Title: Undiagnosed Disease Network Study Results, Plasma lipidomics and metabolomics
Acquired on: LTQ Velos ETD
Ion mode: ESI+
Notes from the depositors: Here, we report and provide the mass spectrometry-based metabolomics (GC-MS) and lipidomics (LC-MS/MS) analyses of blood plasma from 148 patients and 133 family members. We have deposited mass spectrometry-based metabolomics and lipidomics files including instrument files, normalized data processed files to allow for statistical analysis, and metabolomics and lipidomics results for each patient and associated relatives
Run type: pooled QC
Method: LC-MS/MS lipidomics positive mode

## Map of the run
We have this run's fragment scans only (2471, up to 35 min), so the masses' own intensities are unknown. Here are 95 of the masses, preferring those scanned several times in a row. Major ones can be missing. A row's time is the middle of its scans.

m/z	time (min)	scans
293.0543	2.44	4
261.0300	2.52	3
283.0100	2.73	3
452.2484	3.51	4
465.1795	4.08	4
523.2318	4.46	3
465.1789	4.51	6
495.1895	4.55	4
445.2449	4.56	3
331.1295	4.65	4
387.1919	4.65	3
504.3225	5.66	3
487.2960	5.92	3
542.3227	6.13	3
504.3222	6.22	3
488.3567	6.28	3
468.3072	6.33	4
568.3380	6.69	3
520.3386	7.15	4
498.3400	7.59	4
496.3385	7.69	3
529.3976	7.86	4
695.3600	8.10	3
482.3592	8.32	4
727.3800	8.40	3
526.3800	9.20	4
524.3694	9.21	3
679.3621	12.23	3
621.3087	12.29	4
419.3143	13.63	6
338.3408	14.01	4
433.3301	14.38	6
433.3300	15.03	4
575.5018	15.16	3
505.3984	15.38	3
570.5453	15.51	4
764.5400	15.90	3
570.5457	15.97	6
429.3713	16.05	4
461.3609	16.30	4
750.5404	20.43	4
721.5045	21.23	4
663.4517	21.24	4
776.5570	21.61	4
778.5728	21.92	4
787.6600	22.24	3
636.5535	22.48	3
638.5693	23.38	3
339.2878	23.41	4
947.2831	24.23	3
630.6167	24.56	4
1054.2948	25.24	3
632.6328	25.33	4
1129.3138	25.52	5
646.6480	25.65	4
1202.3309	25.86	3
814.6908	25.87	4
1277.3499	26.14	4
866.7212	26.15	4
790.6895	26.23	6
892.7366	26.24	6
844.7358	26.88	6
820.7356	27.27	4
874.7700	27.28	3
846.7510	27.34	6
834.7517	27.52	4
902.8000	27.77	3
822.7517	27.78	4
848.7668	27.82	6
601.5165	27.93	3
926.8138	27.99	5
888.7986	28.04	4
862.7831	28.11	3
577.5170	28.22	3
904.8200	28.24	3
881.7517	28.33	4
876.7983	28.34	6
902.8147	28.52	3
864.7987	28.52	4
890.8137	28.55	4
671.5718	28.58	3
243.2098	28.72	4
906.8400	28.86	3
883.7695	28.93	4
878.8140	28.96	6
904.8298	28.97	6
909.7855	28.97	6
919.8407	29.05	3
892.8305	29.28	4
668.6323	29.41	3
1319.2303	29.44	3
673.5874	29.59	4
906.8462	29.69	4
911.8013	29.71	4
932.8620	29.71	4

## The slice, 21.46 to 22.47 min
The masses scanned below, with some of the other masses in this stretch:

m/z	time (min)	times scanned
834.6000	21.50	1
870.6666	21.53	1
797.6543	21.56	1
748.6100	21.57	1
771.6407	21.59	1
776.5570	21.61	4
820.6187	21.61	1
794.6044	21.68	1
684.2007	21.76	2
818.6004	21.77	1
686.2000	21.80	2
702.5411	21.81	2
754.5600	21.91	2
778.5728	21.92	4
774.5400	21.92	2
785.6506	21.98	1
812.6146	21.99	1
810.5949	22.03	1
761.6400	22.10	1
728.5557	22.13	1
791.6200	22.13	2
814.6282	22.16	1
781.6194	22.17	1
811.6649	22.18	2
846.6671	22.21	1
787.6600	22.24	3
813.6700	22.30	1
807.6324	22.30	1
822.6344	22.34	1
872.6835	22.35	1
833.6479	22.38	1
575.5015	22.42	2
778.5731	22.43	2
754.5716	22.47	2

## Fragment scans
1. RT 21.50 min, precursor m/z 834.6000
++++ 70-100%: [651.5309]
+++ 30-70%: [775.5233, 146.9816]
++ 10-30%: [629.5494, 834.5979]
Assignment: Best ion formula, uncertain: C46H86NNaO8P+. Class: Glycerophospholipids.
Fragment ions:
- 146.9816: C2H5NaO4P+
- 629.5494: C41H73O4+
- 775.5233: C43H77NaO8P+
- 834.5979: C46H86NNaO8P+ precursor

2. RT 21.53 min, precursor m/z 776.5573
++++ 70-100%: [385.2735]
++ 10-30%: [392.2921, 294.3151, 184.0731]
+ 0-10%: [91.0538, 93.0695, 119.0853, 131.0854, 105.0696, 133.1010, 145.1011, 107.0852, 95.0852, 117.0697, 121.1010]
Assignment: The ion is C45H79NO7P+.
Fragment ions:
- 91.0538: C7H7+
- 93.0695: C7H9+
- 95.0852: C7H11+
- 105.0696: C8H9+
- 107.0852: C8H11+
- 117.0697: C9H9+
- 119.0853: C9H11+
- 121.1010: C9H13+
- 131.0854: C10H11+
- 133.1010: C10H13+
- 145.1011: C11H13+
- 184.0731: C5H15NO4P+
- 294.3151: C20H40N+
- 385.2735: C25H37O3+
- 392.2921: C20H43NO4P+

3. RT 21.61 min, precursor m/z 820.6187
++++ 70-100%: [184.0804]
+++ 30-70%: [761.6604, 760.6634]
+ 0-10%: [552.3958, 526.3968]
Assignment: Best ion formula, uncertain: C48H87NO7P+. A better scan would help confirm this.

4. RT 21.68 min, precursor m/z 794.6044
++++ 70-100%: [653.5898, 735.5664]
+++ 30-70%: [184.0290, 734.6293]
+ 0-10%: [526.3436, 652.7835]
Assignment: Best ion formula, uncertain: C46H85NO7P+. A better scan would help confirm this.

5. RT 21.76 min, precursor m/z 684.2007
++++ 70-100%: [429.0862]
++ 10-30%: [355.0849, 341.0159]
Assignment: Reads as siloxane background ion. A better scan would help confirm this.

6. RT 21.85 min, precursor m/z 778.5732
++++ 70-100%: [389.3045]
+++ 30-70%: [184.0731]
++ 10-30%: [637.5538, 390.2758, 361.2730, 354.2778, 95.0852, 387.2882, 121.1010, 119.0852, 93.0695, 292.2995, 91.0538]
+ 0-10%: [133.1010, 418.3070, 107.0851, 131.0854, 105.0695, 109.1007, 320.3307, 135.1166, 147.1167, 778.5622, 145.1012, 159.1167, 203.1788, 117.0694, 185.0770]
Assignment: The ion is C45H81NO7P+. Class: Glycerophospholipids.
Fragment ions:
- 91.0538: C7H7+
- 93.0695: C7H9+
- 95.0852: C7H11+
- 105.0695: C8H9+
- 107.0851: C8H11+
- 109.1007: C8H13+
- 117.0694: C9H9+
- 119.0852: C9H11+
- 121.1010: C9H13+
- 131.0854: C10H11+
- 133.1010: C10H13+
- 135.1166: C10H15+
- 145.1012: C11H13+
- 147.1167: C11H15+
- 159.1167: C12H15+
- 184.0731: C5H15NO4P+
- 203.1788: C15H23+
- 292.2995: C20H38N+
- 320.3307: C22H42N+
- 354.2778: C24H36NO+
- 361.2730: C23H37O3+
- 387.2882: C25H39O3+
- 389.3045: C25H41O3+
- 390.2758: C20H41NO4P+
- 418.3070: C22H45NO4P+
- 637.5538: C43H73O3+

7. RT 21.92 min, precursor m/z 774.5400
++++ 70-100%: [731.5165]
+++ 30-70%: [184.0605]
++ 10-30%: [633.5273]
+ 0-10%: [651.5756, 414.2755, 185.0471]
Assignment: Best ion formula, uncertain: C43H78NNaO7P+. A better scan would help confirm this.

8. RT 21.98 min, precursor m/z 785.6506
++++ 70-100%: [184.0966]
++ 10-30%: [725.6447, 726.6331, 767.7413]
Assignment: Likely formula C45H89N2O6P ([M+H]+, ion C45H90N2O6P+). A better scan would help confirm this.
Fragment ions:
- 184.0966: C9H14NO3+

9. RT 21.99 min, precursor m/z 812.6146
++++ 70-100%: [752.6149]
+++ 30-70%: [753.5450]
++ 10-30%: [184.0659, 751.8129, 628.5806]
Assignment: Best ion formula, uncertain: C46H87NO8P+. A better scan would help confirm this.

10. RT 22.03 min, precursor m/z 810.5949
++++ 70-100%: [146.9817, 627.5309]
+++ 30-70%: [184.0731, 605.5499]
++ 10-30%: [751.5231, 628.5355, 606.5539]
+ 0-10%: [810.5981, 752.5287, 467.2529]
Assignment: The ion is C44H86NNaO8P+. A better scan would help confirm this.
Fragment ions:
- 146.9817: C2H5NaO4P+
- 467.2529: C23H41NaO6P+
- 605.5499: C39H73O4+
- 627.5309: C39H72NaO4+
- 751.5231: C41H77NaO8P+
- 810.5981: C44H86NNaO8P+ precursor

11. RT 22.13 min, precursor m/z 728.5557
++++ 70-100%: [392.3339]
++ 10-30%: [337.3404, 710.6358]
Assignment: Best ion formula, uncertain: C41H79NO7P+. A better scan would help confirm this.

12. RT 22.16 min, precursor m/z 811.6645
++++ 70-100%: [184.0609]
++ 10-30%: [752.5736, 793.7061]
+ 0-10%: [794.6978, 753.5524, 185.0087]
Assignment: Best ion formula, uncertain: C47H92N2O6P+. A better scan would help confirm this.

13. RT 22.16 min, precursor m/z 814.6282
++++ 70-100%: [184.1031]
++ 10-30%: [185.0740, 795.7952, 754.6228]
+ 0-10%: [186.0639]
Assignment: Best ion formula, uncertain: C46H89NO8P+. A better scan would help confirm this. Some main peaks are unassigned, so the spectrum may be mixed.

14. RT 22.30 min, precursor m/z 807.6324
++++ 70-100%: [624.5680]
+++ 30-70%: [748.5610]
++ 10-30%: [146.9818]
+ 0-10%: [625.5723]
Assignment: Tentatively the lipid SM 40:2;O2 (C45H89N2O6P, [M+Na]+).
Fragment ions:
- 146.9818: C2H5NaO4P+
- 748.5610: C42H80NNaO6P+

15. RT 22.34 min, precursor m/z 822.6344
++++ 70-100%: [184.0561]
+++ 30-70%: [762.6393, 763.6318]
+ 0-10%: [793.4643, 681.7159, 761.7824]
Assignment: Best ion formula, uncertain: C48H89NO7P+. A better scan would help confirm this.

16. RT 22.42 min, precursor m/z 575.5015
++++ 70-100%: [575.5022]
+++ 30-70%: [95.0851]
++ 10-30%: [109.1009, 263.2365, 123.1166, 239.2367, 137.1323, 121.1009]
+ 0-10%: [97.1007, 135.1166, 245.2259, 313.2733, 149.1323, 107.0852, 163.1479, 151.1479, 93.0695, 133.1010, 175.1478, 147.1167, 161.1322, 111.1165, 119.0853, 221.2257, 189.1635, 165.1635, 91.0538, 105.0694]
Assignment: The ion is C37H67O4+. Class: Glycerolipids.
Fragment ions:
- 91.0538: C7H7+
- 93.0695: C7H9+
- 95.0851: C7H11+
- 97.1007: C7H13+
- 105.0694: C8H9+
- 107.0852: C8H11+
- 109.1009: C8H13+
- 111.1165: C8H15+
- 119.0853: C9H11+
- 121.1009: C9H13+
- 123.1166: C9H15+
- 133.1010: C10H13+
- 135.1166: C10H15+
- 137.1323: C10H17+
- 147.1167: C11H15+
- 149.1323: C11H17+
- 151.1479: C11H19+
- 161.1322: C12H17+
- 163.1479: C12H19+
- 165.1635: C12H21+
- 175.1478: C13H19+
- 189.1635: C14H21+
- 221.2257: C16H29+
- 239.2367: C16H31O+
- 245.2259: C18H29+
- 263.2365: C18H31O+
- 313.2733: C19H37O3+
- 575.5022: C37H67O4+ precursor

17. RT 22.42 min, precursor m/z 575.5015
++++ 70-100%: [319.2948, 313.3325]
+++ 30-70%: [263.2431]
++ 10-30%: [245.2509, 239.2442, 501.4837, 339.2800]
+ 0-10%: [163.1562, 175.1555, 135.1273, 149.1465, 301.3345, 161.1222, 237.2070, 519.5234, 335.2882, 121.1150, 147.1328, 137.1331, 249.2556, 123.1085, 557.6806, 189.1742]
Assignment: Best ion formula, uncertain: C37H67O4+. A better scan would help confirm this.

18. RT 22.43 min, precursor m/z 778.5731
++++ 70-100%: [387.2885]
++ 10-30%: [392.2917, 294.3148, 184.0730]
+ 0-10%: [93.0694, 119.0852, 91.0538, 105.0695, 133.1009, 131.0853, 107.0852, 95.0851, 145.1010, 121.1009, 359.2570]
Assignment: The ion is C45H81NO7P+. Class: Glycerophospholipids.
Fragment ions:
- 91.0538: C7H7+
- 93.0694: C7H9+
- 95.0851: C7H11+
- 105.0695: C8H9+
- 107.0852: C8H11+
- 119.0852: C9H11+
- 121.1009: C9H13+
- 131.0853: C10H11+
- 133.1009: C10H13+
- 145.1010: C11H13+
- 184.0730: C5H15NO4P+
- 294.3148: C20H40N+
- 359.2570: C23H35O3+
- 387.2885: C25H39O3+
- 392.2917: C20H43NO4P+

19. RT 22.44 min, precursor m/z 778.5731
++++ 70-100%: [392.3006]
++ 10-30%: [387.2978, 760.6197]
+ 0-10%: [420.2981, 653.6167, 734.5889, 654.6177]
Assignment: The ion is C45H81NO7P+.

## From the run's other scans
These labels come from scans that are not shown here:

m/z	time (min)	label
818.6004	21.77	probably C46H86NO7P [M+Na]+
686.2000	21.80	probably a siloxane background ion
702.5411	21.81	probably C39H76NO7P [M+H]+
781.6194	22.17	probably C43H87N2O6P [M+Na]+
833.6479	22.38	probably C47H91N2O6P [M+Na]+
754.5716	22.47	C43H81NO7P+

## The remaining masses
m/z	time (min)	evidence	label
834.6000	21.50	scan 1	tentatively C46H86NNaO8P+
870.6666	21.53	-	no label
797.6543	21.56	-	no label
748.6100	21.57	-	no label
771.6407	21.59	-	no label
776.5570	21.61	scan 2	C45H79NO7P+
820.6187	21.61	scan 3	tentatively C48H87NO7P+
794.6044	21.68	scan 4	tentatively C46H85NO7P+
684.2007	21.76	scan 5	probably a siloxane background ion
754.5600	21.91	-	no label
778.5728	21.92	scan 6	C45H81NO7P+
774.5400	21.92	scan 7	tentatively C43H78NNaO7P+
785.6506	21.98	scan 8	probably C45H89N2O6P [M+H]+
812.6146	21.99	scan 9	tentatively C46H87NO8P+
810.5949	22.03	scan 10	probably C44H86NNaO8P+
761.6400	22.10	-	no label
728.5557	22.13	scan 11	tentatively C41H79NO7P+
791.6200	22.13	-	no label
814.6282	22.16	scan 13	tentatively C46H89NO8P+ (the spectrum may be mixed)
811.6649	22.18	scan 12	tentatively C47H92N2O6P+
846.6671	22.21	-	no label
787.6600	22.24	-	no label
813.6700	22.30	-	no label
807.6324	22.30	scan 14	tentatively SM 40:2;O2, C45H89N2O6P [M+Na]+
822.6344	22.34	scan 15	tentatively C48H89NO7P+
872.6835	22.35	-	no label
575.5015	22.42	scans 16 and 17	C37H67O4+
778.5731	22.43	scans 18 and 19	C45H81NO7P+